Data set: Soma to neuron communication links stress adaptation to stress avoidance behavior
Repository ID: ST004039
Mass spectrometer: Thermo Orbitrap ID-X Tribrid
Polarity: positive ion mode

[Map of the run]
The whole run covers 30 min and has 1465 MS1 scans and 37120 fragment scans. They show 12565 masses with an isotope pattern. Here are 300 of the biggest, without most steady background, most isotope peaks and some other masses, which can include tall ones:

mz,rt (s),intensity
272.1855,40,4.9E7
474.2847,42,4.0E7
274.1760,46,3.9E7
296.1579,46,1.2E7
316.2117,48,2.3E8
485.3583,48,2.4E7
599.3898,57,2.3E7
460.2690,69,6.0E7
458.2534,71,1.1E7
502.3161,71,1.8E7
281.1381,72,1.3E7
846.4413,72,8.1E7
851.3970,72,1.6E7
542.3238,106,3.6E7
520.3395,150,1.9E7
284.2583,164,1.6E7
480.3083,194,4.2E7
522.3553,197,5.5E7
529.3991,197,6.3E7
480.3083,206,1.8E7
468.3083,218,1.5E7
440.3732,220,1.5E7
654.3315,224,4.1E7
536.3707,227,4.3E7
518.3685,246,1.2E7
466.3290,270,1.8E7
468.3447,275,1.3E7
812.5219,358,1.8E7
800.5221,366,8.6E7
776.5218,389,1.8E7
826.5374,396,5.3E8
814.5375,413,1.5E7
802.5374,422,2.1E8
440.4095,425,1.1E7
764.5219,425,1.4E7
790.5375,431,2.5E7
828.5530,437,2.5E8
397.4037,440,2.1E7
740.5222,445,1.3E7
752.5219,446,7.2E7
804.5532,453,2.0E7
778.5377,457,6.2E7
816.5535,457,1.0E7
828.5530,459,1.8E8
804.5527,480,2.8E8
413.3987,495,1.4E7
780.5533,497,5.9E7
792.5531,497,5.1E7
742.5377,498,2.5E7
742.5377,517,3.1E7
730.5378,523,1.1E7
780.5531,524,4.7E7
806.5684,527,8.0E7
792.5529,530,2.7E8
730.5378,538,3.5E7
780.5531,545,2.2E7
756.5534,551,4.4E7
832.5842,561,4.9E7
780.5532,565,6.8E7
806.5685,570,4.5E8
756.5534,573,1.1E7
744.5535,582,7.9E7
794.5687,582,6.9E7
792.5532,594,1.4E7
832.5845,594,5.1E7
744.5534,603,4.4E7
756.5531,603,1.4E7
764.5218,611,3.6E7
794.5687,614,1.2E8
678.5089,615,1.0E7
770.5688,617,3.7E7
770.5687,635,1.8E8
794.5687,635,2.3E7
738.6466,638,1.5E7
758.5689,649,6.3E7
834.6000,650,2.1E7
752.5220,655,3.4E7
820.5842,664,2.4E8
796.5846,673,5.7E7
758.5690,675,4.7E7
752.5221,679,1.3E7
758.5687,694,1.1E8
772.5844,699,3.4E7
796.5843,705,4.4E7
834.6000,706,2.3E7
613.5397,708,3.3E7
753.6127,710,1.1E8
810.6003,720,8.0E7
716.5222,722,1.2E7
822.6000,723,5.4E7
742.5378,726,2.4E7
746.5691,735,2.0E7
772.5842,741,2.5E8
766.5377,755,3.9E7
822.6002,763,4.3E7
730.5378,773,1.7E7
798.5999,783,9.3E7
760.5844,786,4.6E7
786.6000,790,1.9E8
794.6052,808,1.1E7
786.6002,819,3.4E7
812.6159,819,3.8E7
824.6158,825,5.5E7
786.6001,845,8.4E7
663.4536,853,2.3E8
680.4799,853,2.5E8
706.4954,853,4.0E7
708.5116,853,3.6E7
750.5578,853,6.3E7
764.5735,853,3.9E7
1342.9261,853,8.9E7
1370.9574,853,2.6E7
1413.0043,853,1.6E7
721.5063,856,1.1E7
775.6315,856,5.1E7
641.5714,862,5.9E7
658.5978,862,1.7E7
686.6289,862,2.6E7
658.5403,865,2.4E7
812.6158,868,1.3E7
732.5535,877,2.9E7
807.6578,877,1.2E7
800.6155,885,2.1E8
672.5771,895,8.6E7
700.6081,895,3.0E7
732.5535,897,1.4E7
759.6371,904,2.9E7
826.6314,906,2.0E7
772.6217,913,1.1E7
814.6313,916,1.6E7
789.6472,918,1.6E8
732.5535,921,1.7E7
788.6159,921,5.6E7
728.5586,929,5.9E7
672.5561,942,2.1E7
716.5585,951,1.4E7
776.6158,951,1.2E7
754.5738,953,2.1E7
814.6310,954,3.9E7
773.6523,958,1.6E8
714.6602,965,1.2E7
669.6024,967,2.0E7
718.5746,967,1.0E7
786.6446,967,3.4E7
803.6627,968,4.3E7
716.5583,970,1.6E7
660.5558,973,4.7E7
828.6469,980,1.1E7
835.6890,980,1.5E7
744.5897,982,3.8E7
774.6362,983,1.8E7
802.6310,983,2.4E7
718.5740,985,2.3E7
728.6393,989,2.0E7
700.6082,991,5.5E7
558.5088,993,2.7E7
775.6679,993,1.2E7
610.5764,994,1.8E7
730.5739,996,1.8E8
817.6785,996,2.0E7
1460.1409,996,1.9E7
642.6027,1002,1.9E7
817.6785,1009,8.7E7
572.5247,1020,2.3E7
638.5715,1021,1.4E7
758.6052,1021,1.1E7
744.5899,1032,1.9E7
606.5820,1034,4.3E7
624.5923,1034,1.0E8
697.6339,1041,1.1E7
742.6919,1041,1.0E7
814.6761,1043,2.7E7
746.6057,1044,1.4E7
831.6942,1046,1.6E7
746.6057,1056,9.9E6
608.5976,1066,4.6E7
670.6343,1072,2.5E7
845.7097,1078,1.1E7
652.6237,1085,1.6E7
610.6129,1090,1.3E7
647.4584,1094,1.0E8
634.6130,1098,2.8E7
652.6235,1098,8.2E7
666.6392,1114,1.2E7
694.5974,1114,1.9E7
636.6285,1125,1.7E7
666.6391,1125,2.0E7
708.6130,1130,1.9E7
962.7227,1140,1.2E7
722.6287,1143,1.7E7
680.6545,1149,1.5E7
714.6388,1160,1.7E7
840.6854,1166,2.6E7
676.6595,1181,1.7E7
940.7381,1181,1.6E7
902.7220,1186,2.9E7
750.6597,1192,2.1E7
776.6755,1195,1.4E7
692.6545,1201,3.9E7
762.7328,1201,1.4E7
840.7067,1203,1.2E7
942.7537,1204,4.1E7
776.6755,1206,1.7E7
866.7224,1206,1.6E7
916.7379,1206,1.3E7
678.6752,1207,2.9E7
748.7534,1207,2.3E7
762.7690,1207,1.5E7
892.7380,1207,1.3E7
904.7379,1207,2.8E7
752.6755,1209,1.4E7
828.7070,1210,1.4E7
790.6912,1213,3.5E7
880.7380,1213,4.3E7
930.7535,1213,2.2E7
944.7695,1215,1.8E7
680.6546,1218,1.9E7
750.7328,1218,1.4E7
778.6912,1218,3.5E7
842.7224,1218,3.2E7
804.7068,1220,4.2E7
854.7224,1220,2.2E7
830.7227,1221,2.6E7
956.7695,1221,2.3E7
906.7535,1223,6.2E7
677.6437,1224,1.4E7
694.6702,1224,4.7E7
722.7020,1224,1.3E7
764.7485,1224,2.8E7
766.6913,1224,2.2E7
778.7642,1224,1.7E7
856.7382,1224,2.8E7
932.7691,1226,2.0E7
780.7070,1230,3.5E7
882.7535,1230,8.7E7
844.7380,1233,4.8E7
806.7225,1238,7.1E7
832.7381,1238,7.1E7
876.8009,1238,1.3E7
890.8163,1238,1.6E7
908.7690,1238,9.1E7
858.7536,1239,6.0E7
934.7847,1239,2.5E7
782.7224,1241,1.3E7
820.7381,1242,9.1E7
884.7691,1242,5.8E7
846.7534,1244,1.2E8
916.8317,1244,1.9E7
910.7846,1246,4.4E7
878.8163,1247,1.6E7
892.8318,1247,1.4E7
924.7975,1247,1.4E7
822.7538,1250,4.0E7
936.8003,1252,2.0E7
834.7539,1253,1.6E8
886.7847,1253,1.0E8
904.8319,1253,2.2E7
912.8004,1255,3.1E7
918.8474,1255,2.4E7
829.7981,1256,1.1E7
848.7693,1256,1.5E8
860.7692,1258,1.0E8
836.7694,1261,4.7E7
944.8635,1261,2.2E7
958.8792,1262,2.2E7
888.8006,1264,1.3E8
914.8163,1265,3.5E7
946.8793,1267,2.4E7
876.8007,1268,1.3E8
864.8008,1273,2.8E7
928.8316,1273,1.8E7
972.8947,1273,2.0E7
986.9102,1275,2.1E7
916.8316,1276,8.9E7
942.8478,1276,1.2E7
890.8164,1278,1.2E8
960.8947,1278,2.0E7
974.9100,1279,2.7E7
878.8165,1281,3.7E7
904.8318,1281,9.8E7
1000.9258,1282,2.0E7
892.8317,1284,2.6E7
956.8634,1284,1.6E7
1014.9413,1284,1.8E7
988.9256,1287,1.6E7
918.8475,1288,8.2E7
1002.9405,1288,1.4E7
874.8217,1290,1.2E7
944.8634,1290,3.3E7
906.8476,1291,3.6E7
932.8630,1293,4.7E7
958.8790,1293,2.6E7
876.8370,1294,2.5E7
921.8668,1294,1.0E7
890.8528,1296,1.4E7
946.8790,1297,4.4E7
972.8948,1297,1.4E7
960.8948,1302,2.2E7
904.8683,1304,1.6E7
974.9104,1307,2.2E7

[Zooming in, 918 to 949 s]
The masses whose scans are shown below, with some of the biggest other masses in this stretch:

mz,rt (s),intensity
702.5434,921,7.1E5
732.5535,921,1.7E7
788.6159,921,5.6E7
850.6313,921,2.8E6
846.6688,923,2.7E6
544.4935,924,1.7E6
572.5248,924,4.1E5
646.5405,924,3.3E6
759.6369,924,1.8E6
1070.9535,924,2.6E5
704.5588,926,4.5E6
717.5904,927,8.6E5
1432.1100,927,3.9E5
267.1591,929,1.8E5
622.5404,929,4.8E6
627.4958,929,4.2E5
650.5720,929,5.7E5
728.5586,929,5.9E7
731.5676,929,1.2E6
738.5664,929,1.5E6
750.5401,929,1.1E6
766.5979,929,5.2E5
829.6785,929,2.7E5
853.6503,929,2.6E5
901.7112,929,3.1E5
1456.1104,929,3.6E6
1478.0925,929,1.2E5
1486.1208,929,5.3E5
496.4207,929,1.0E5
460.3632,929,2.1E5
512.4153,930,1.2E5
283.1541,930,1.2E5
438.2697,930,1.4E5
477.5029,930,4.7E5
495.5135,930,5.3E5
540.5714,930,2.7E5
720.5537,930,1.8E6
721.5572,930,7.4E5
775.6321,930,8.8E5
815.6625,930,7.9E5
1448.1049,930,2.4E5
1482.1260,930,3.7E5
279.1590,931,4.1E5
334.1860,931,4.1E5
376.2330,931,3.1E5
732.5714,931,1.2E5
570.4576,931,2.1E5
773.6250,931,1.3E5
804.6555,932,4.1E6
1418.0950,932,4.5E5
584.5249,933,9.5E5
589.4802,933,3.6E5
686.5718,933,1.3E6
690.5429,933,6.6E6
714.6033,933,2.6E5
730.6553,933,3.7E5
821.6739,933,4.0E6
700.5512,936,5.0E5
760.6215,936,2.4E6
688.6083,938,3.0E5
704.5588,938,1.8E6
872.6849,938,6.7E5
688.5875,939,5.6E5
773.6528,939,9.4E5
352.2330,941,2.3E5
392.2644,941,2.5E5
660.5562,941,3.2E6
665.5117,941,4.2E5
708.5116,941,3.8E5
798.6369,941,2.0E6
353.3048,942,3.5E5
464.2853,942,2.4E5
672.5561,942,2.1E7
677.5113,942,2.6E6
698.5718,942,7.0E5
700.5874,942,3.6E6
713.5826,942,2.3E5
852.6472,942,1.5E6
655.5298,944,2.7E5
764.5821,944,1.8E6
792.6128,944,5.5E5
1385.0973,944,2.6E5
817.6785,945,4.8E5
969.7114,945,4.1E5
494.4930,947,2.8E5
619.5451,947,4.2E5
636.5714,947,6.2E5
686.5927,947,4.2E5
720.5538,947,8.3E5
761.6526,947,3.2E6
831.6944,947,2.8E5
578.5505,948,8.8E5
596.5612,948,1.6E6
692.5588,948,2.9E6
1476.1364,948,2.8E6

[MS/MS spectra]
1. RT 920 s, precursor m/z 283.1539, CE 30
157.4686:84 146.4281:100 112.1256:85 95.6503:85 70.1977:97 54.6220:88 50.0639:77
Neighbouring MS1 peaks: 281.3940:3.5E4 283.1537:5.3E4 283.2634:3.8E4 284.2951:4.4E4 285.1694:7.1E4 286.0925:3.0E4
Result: Best ion formula, uncertain: C15H23O5+. Another ion of the same compound would help confirm this. Some main peaks are unassigned, so the spectrum may be mixed.

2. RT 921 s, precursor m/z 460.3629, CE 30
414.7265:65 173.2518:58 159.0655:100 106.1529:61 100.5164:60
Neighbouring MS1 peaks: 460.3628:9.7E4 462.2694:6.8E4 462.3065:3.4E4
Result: Best ion formula, uncertain: C25H50NO6+. This scan alone may not settle the call. Some main peaks are unassigned, so the spectrum may be mixed.

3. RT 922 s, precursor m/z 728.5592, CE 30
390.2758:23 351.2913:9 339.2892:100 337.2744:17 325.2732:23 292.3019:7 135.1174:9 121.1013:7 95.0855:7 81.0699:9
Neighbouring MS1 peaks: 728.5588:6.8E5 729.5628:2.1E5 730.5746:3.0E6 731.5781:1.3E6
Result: C41H79NO7P+; most likely C41H78NO7P as [M+H]+. No structure assigned. Estimated probability 0.97.
Peak formulas, by exact mass:
390.2758: C20H41NO4P+
339.2892: C21H39O3+
325.2732: C20H37O3+
135.1174: C10H15+
121.1013: C9H13+
95.0855: C7H11+
81.0699: C6H9+

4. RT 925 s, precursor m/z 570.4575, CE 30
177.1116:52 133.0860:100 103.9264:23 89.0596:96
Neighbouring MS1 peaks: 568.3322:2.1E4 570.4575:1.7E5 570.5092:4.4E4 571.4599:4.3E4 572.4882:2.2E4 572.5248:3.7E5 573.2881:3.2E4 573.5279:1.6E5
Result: C29H64NO9+; most likely C29H60O9 as [M+NH4]+. No structure assigned. Estimated probability 0.74.
Peak formulas, by exact mass:
177.1116: C8H17O4+
133.0860: C6H13O3+
89.0596: C4H9O2+

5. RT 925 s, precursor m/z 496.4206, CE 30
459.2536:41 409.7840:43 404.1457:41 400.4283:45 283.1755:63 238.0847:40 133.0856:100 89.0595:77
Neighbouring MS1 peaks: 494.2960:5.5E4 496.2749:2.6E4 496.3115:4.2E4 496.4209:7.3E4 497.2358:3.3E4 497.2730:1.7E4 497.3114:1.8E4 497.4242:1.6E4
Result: Best ion formula, uncertain: C26H58NO7+. Estimated probability 0.63.
Peak formulas, by exact mass:
283.1755: C12H27O7+
Structure candidates for C26H54O7 [M+NH4]+, most likely first:
42% 3,6,9,12,15,18-Hexaoxadotriacontan-1-ol, CCCCCCCCCCCCCCOCCOCCOCCOCCOCCOCCO
58% something else

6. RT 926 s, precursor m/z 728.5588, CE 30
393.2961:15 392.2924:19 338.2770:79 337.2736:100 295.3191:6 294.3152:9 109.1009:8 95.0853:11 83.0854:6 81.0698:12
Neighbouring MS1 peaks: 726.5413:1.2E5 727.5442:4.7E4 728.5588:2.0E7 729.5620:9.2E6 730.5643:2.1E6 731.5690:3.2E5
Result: Composition C41H79NO7P+; not identified further. Estimated probability 0.99.
Peak formulas, by exact mass:
392.2924: C20H43NO4P+
337.2736: C21H37O3+
294.3152: C20H40N+
109.1009: C8H13+
95.0853: C7H11+
83.0854: C6H11+
81.0698: C6H9+

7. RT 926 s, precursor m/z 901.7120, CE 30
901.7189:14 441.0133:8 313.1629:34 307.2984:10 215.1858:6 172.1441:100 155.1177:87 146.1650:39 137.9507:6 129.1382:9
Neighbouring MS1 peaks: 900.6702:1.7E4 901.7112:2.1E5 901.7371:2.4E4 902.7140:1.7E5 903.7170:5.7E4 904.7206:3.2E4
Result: Small ions: 172.1441 C8H18N3O+, 155.1177 C8H15N2O+, 146.1650 C7H20N3+, 129.1382 C7H17N2+.

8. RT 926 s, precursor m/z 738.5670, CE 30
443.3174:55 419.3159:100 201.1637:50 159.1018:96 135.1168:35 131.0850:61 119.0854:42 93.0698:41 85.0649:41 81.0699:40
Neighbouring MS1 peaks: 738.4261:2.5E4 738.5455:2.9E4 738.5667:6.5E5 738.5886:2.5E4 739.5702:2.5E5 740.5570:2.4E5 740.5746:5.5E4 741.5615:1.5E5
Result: Composition C46H76NO6+; not identified further. Estimated probability 0.97. Likely class: Glycerolipids.
Peak formulas, by exact mass:
419.3159: C26H43O4+
201.1637: C15H21+
159.1018: C8H15O3+
135.1168: C10H15+
131.0850: C10H11+
119.0854: C9H11+
93.0698: C7H9+
85.0649: C5H9O+
81.0699: C6H9+

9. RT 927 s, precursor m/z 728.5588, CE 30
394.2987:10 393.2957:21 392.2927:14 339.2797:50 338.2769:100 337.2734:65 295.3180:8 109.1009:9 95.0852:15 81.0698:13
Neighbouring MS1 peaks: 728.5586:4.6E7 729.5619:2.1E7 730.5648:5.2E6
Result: Composition C41H79NO7P+; not identified further. Estimated probability 0.99.
Peak formulas, by exact mass:
392.2927: C20H43NO4P+
337.2734: C21H37O3+
109.1009: C8H13+
95.0852: C7H11+
81.0698: C6H9+

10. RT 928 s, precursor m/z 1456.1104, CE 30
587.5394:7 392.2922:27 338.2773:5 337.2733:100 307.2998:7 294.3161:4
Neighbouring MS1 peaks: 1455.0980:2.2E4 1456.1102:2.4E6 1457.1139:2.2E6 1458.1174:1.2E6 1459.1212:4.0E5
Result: Lipid PE O-36:3 (C41H78NO7P, [2M+H]+); chains and positions are not fixed. Another ion of the same compound would help confirm this. Estimated probability 0.90.
Peak formulas, by exact mass:
392.2922: C20H43NO4P+
337.2733: C21H37O3+
307.2998: C21H39O+

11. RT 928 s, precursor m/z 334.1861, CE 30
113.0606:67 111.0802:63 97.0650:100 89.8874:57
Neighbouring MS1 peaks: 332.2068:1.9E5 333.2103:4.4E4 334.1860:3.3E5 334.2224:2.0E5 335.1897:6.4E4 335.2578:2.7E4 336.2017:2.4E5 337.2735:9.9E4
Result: Best ion formula, uncertain: C15H28NO7+. This scan alone may not settle the call. Estimated probability 0.83.
Peak formulas, by exact mass:
111.0802: C7H11O+
97.0650: C6H9O+

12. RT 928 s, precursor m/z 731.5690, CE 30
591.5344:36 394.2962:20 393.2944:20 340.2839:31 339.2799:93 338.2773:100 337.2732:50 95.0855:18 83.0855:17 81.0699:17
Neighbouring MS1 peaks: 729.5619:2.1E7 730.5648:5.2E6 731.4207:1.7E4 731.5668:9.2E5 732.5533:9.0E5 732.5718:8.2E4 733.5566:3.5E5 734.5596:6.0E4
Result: Best ion formula, uncertain: C40H80N2O7P+. Estimated probability 0.58.
Peak formulas, by exact mass:
591.5344: C38H71O4+ loss of C2H9N2O3P
394.2962: C26H38N2O+•
337.2732: C21H37O3+
95.0855: C7H11+
83.0855: C6H11+
81.0699: C6H9+

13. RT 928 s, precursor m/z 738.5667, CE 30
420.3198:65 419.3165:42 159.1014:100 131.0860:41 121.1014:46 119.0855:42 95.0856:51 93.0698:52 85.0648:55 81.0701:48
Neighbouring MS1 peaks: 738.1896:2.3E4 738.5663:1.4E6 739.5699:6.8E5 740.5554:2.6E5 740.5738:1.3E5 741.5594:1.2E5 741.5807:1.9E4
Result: Composition C46H76NO6+; not identified further. Estimated probability 0.97. Likely class: Glycerolipids.
Peak formulas, by exact mass:
419.3165: C29H41NO+•
159.1014: C8H15O3+
131.0860: C10H11+
121.1014: C9H13+
119.0855: C9H11+
95.0856: C7H11+
93.0698: C7H9+
85.0648: C5H9O+
81.0701: C6H9+

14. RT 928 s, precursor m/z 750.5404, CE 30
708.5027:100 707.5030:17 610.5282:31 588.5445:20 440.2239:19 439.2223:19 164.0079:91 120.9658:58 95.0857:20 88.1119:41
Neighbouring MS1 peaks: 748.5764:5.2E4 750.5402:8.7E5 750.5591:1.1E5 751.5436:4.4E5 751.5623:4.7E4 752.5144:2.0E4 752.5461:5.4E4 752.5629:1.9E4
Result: Appears at about the same time as scan 3, and together they fit one molecule, C41H78NO7P, as [M+H]+ there and [M+Na]+ here. So this ion is probably C41H78NNaO7P+.
Peak formulas, by exact mass:
610.5282: C35H74NNaO3P+ loss of C6H4O4
439.2223: C21H37NaO6P+
164.0079: C2H8NNaO4P+
95.0857: C7H11+
88.1119: C5H14N+

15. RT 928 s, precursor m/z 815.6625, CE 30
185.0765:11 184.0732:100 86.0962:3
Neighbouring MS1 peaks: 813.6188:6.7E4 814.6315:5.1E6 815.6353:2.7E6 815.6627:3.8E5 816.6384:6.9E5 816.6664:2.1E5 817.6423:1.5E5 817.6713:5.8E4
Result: A weak lead: PC O-38:3, C46H88NO7P, [M+NH4]+. Estimated probability 0.57. The spectrum may be mixed.
Peak formulas, by exact mass:
184.0732: C5H15NO4P+

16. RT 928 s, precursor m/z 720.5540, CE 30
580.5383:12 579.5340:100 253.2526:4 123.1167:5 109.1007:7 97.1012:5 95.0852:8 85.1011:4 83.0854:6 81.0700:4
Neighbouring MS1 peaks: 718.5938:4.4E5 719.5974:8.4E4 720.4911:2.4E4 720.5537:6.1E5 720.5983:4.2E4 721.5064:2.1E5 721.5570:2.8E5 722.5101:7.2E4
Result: PE 34:0, C39H78NO8P, [M+H]+; phosphatidylethanolamine by its class-specific fragments.
Peak formulas, by exact mass:
579.5340: C37H71O4+ loss of C2H8NO4P
123.1167: C9H15+
109.1007: C8H13+
97.1012: C7H13+
95.0852: C7H11+
85.1011: C6H13+
83.0854: C6H11+
81.0700: C6H9+

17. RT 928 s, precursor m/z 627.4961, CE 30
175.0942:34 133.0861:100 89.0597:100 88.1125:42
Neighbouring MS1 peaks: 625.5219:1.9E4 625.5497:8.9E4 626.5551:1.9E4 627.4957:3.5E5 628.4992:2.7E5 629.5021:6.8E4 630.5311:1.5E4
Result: Best ion formula, uncertain: C38H68NaO5+.

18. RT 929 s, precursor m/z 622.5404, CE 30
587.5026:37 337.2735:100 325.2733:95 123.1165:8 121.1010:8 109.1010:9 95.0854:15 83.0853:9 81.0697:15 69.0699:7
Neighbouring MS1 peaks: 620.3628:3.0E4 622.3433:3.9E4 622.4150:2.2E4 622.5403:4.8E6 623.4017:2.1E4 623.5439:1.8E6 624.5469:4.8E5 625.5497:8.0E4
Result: Fragments are those of a diacylglycerol. Mass fits DG 17:1_18:2, C38H68O5, as [M+NH4]+. Double-bond positions are not determined.
Peak formulas, by exact mass:
587.5026: C38H67O4+ loss of H2O + NH3
337.2735: C21H37O3+
325.2733: C20H37O3+
123.1165: C9H15+
121.1010: C9H13+
109.1010: C8H13+
95.0854: C7H11+
83.0853: C6H11+
81.0697: C6H9+
69.0699: C5H9+

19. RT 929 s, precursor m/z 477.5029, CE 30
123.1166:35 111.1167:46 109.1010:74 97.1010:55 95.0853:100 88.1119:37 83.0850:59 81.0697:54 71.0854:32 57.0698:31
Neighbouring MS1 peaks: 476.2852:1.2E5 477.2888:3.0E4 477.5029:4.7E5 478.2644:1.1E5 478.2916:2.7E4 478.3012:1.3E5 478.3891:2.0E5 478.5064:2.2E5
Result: Small ions: 123.1166 C9H15+, 111.1167 C8H15+, 109.1010 C8H13+, 97.1010 C7H13+, 95.0853 C7H11+, 88.1119 C5H14N+, 83.0850 C6H11+, 81.0697 C6H9+, 71.0854 C5H11+, 57.0698 C4H9+.

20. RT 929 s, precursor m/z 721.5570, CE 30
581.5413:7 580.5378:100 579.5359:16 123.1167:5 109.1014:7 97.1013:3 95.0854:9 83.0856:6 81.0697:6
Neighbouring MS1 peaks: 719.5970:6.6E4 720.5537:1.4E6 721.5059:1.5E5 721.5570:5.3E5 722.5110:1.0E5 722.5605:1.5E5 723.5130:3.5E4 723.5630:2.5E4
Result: Composition C39H79NO8P+; not identified further. What was isolated is the M+1 isotope of that ion.

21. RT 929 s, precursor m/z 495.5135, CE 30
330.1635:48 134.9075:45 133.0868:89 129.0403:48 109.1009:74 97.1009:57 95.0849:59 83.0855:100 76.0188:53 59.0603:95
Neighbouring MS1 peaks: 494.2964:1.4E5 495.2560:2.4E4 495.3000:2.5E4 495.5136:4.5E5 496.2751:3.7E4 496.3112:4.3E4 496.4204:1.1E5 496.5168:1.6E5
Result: Best ion formula, uncertain: C33H67O2+. Some main peaks are unassigned, so the spectrum may be mixed.

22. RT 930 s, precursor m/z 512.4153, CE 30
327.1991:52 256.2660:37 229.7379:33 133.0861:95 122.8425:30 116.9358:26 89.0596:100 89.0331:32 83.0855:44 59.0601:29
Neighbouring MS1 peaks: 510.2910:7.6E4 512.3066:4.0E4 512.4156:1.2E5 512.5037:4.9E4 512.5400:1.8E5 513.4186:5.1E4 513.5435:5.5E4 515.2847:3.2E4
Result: C26H58NO8+; most likely C26H54O8 as [M+NH4]+. No structure assigned. Estimated probability 0.74. The spectrum may be mixed.
Peak formulas, by exact mass:
133.0861: C6H13O3+
89.0596: C4H9O2+
83.0855: C6H11+
Structure candidates for C26H54O8 [M+NH4]+, most likely first:
34% Dodecylheptaglycol, CCCCCCCCCCCCOCCOCCOCCOCCOCCOCCOCCO
4% CCCCCCOCCOCCOCCOCCOCCOCCOCCOCCCCCC
62% something else

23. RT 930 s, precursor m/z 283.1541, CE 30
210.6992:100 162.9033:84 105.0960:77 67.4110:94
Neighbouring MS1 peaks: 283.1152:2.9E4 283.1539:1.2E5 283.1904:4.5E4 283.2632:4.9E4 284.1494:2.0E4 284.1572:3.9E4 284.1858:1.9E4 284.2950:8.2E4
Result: Best ion formula, uncertain: C15H23O5+. Another ion of the same compound would help confirm this. Some main peaks are unassigned, so the spectrum may be mixed. The spectrum may be mixed.

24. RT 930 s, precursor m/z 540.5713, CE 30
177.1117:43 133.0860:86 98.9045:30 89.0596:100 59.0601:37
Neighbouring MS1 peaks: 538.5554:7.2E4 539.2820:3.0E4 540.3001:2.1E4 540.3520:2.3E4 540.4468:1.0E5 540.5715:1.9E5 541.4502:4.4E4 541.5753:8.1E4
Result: Best ion formula, uncertain: C35H74NO2+. Some main peaks are unassigned, so the spectrum may be mixed.

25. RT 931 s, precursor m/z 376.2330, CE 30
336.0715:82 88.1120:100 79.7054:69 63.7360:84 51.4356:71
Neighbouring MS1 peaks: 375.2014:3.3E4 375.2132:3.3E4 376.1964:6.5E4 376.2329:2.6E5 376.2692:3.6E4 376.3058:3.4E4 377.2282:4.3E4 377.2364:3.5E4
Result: Best ion formula, uncertain: C18H34NO7+. This scan alone may not settle the call. Some main peaks are unassigned, so the spectrum may be mixed.

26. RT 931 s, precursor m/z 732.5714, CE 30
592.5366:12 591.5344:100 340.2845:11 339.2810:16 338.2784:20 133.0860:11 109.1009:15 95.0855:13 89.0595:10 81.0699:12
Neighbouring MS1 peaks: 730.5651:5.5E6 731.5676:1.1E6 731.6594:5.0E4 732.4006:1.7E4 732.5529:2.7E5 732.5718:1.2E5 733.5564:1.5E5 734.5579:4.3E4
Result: Small ions: 133.0860 C6H13O3+, 109.1009 C8H13+, 95.0855 C7H11+, 89.0595 C4H9O2+, 81.0699 C6H9+. The spectrum may be mixed.

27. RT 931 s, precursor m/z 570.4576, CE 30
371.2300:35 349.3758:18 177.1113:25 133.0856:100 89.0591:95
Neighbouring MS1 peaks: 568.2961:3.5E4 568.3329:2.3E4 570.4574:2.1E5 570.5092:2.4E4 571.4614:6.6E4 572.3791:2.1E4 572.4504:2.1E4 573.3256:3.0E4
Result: C29H64NO9+; most likely C29H60O9 as [M+NH4]+. No structure assigned. Estimated probability 0.95.
Peak formulas, by exact mass:
177.1113: C8H17O4+
133.0856: C6H13O3+
89.0591: C4H9O2+
Structure candidates for C29H60O9 [M+NH4]+, most likely first:
26% CCCCCCCCCCCC(C)OCCOCCOCCOCCOCCOCCOCCOCCO
14% CCCCCCCCCCCCCOCCOCCOCCOCCOCCOCCOCCOCCO
4% CCCCCCCCCCC(CC)OCCOCCOCCOCCOCCOCCOCCOCCO (in silico)
3% CCCCCCC(CCCCCC)OCCOCCOCCOCCOCCOCCOCCOCCO (in silico)
53% something else

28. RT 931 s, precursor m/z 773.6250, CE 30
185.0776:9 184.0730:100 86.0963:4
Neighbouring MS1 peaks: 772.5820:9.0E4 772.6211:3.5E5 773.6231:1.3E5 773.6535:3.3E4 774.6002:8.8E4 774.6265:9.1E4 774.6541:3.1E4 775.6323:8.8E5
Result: A weak lead: PC O-36:2, C44H86NO7P, [M+H]+. What was isolated is the M+1 isotope of that ion. Estimated probability 0.52.

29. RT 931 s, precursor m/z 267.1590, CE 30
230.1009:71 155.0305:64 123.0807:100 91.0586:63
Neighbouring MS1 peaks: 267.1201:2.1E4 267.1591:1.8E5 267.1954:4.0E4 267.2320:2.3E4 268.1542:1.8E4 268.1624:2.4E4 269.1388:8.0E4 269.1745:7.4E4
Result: Composition C15H23O4+; not identified further. Some main peaks are unassigned, so the spectrum may be mixed.

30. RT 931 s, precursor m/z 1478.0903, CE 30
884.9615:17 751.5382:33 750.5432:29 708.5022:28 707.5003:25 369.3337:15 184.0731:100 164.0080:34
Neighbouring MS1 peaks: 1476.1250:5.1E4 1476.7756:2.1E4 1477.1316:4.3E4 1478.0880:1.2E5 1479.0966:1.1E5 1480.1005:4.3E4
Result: Comes out with scan 10, and the two masses fit one molecule, C41H78NO7P, as [2M+H]+ there and [2M+Na]+ here. That would make the ion C82H156N2NaO14P2+.

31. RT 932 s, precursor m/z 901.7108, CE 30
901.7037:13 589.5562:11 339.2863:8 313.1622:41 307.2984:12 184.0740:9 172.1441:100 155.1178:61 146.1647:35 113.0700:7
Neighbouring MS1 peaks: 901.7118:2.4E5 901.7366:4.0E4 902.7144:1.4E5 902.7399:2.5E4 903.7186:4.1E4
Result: Small ions: 172.1441 C8H18N3O+, 155.1178 C8H15N2O+, 146.1647 C7H20N3+.

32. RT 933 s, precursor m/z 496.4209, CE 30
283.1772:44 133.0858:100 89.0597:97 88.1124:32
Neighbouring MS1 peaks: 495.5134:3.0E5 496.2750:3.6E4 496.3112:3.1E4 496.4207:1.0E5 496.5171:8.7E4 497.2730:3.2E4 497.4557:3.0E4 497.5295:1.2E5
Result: Best ion formula, uncertain: C26H58NO7+. Estimated probability 0.68. The spectrum may be mixed.

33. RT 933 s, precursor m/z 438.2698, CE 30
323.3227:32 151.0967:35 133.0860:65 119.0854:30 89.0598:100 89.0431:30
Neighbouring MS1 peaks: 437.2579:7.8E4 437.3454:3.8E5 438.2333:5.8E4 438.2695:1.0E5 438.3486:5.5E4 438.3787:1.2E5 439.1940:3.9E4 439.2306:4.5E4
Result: Best ion formula, uncertain: C20H40NO9+. The call may need more than this one scan. Estimated probability 0.71. The spectrum may be mixed.
Peak formulas, by exact mass:
151.0967: C6H15O4+
133.0860: C6H13O3+
119.0854: C9H11+
89.0598: C4H9O2+

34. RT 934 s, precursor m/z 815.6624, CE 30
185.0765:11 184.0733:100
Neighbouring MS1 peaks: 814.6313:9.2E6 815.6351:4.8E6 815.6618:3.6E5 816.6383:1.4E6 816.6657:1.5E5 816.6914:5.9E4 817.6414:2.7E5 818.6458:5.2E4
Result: A weak lead: PC O-38:3, C46H88NO7P, [M+NH4]+. Estimated probability 0.57. The spectrum may be mixed.
Peak formulas, by exact mass:
184.0733: C5H15NO4P+

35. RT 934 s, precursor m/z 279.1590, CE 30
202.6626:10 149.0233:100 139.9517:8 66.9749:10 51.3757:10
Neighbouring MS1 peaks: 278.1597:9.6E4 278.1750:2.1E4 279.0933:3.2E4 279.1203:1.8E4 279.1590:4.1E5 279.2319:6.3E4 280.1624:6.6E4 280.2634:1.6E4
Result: Composition C16H23O4+; not identified further. Estimated probability 0.99.
Peak formulas, by exact mass:
149.0233: C8H5O3+ loss of C8H18O
Structure candidates for C16H22O4 [M+H]+, most likely first:
34% Dibutyl phthalate, CCCCOC(=O)c1ccccc1C(=O)OCCCC
5% Octyl hydrogen phthalate, CCCCCCCCOC(=O)c1ccccc1C(=O)O
4% Diisobutyl phthalate, CC(C)COC(=O)c1ccccc1C(=O)OCC(C)C
57% something else

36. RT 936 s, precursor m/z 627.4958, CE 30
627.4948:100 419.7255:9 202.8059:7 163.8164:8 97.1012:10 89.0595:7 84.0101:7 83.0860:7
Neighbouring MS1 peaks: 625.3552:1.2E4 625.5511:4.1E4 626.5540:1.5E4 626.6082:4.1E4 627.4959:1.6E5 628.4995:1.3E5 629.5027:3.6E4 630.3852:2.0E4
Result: Comes out with scan 18, and the two masses fit one molecule, C38H68O5, as [M+NH4]+ there and [M+Na]+ here. So this ion is probably C38H68NaO5+.

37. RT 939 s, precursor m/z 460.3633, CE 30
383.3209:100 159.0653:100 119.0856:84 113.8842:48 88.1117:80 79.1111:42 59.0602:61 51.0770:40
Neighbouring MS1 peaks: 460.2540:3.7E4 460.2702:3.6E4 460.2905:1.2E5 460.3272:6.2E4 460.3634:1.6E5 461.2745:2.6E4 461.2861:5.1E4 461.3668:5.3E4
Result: Composition C25H50NO6+; not identified further. This scan alone may not settle the call. The spectrum may be mixed.

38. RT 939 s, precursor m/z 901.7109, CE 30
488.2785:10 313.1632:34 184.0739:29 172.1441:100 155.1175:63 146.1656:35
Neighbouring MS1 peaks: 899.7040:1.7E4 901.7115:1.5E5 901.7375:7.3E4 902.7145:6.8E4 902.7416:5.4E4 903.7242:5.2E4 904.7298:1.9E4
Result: Small ions: 172.1441 C8H18N3O+, 155.1175 C8H15N2O+.

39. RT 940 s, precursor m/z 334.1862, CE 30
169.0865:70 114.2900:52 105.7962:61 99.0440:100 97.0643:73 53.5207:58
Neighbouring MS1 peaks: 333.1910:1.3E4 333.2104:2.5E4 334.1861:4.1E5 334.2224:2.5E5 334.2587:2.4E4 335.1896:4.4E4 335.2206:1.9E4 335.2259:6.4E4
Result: Composition C15H28NO7+; not identified further. This scan alone may not settle the call. Estimated probability 0.90.
Peak formulas, by exact mass:
169.0865: C9H13O3+ loss of C6H15NO4
99.0440: C5H7O2+
97.0643: C6H9O+

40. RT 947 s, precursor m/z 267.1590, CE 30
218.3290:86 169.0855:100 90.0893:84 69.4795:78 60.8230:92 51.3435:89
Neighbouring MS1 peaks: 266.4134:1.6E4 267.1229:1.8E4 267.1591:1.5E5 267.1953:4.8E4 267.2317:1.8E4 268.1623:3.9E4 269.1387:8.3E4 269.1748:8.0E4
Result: Best ion formula, uncertain: C15H23O4+. This scan alone may not settle the call. Some main peaks are unassigned, so the spectrum may be mixed.

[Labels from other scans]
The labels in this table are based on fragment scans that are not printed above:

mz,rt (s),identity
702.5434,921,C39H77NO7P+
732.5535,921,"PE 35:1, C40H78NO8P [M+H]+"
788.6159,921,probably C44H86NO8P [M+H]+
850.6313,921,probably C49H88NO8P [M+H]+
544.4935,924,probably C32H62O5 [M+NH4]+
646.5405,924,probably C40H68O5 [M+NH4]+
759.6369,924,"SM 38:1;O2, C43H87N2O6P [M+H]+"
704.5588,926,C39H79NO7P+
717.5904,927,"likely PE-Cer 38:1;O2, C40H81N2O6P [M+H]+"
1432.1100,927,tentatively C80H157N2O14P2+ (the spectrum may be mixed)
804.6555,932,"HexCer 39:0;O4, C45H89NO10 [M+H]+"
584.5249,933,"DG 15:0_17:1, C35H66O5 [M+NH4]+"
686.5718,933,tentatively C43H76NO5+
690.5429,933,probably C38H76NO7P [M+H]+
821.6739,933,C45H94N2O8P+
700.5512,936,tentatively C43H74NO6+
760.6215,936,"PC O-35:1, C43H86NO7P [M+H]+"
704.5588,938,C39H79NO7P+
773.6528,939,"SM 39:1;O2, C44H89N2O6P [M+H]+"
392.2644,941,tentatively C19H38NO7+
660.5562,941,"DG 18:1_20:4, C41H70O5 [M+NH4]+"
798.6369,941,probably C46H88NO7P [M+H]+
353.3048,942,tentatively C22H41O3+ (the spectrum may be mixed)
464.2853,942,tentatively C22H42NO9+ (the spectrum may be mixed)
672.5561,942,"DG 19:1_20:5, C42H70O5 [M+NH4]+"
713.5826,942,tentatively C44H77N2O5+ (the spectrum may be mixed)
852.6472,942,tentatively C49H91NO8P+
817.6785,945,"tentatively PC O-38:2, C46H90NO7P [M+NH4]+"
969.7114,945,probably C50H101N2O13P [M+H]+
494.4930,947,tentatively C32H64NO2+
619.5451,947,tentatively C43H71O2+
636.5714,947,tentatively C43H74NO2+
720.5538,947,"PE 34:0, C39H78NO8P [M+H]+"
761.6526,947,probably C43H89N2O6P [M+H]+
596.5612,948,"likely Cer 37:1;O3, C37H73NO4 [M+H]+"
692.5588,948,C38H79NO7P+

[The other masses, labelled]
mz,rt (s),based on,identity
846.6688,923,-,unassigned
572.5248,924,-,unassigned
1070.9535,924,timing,probably [2M+NH4]+ of the molecule that gives 544.4935 (C32H62O5)
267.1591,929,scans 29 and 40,probably C15H23O4+ (the spectrum may be mixed)
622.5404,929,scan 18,"DG 17:1_18:2, C38H68O5 [M+NH4]+"
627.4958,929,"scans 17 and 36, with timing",probably [M+Na]+ of the molecule that gives 622.5404 (DG 17:1_18:2)
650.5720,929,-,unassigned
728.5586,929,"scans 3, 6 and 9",probably C41H78NO7P [M+H]+
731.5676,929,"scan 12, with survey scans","probably an isotope peak of 728.5586, and not the ion that its scan alone suggests"
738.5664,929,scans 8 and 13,C46H76NO6+
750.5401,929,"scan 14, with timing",probably [M+Na]+ of the molecule that gives 728.5586 (C41H78NO7P)
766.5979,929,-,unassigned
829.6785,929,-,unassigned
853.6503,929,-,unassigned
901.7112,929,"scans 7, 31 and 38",unassigned
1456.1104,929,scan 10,"likely PE O-36:3, C41H78NO7P [2M+H]+"
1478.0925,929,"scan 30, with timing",probably [2M+Na]+ of the molecule that gives 1456.1104 (likely PE O-36:3)
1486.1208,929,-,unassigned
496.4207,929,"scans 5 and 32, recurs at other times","tentatively C26H58NO7+ (perhaps background, or a peak's tail)"
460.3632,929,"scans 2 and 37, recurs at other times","tentatively C25H50NO6+ (the spectrum may be mixed) (perhaps background, or a peak's tail)"
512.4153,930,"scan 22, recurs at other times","probably C26H54O8 [M+NH4]+ (the spectrum may be mixed) (perhaps background, or a peak's tail)"
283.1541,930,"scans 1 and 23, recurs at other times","tentatively C15H23O5+ (the spectrum may be mixed) (perhaps background, or a peak's tail)"
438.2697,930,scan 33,tentatively C20H40NO9+ (the spectrum may be mixed)
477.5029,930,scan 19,unassigned
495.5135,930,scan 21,tentatively C33H67O2+ (the spectrum may be mixed)
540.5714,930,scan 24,tentatively C35H74NO2+ (the spectrum may be mixed)
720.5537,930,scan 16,"PE 34:0, C39H78NO8P [M+H]+"
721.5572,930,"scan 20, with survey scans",probably an isotope peak of 720.5537
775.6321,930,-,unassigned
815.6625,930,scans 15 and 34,"tentatively PC O-38:3, C46H88NO7P [M+NH4]+ (the spectrum may be mixed)"
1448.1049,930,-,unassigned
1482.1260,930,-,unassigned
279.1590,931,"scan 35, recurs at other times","C16H23O4+ (perhaps background, or a peak's tail)"
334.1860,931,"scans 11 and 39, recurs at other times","tentatively C15H28NO7+ (perhaps background, or a peak's tail)"
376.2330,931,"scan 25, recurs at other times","tentatively C18H34NO7+ (the spectrum may be mixed) (perhaps background, or a peak's tail)"
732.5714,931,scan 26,unassigned
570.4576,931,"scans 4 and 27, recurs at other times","probably C29H60O9 [M+NH4]+ (perhaps background, or a peak's tail)"
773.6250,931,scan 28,perhaps an isotope peak of C44H87NO7P+
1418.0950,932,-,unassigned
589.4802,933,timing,probably [M+Na]+ of the molecule that gives 584.5249 (DG 15:0_17:1)
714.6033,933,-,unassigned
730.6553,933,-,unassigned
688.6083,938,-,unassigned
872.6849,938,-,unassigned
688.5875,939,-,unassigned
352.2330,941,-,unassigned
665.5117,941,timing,probably [M+Na]+ of the molecule that gives 660.5562 (DG 18:1_20:4)
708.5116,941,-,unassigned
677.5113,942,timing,probably [M+Na]+ of the molecule that gives 672.5561 (DG 19:1_20:5)
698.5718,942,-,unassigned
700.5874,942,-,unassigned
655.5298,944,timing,probably [M+H]+ of the molecule that gives 672.5561 (DG 19:1_20:5)
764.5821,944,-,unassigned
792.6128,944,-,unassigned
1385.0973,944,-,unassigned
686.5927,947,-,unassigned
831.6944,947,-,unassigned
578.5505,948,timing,probably [M+H-H2O]+ of the molecule that gives 596.5612 (likely Cer 37:1;O3)
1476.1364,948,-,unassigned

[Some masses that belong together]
- At 924 s, 2 masses probably come from one molecule, C32H62O5: 544.4935 [M+NH4]+ and 1070.9535 [2M+NH4]+.
- At 929 s, 2 masses probably come from one molecule, DG 17:1_18:2 (C38H68O5): 622.5404 [M+NH4]+ and 627.4958 [M+Na]+.
- At 929 s, 2 masses probably come from one molecule, likely PE O-36:3 (C41H78NO7P): 1456.1104 [2M+H]+ and 1478.0925 [2M+Na]+.
- At 929 s, 2 masses probably come from one molecule, C41H78NO7P: 728.5586 [M+H]+ and 750.5401 [M+Na]+.
- At 933 s, 2 masses probably come from one molecule, DG 15:0_17:1 (C35H66O5): 584.5249 [M+NH4]+ and 589.4802 [M+Na]+.
- At 941 s, 2 masses probably come from one molecule, DG 18:1_20:4 (C41H70O5): 660.5562 [M+NH4]+ and 665.5117 [M+Na]+.
- At 942 s, 3 masses probably come from one molecule, DG 19:1_20:5 (C42H70O5): 672.5561 [M+NH4]+, 655.5298 [M+H]+ and 677.5113 [M+Na]+.
- At 948 s, 2 masses probably come from one molecule, likely Cer 37:1;O3 (C37H73NO4): 596.5612 [M+H]+ and 578.5505 [M+H-H2O]+.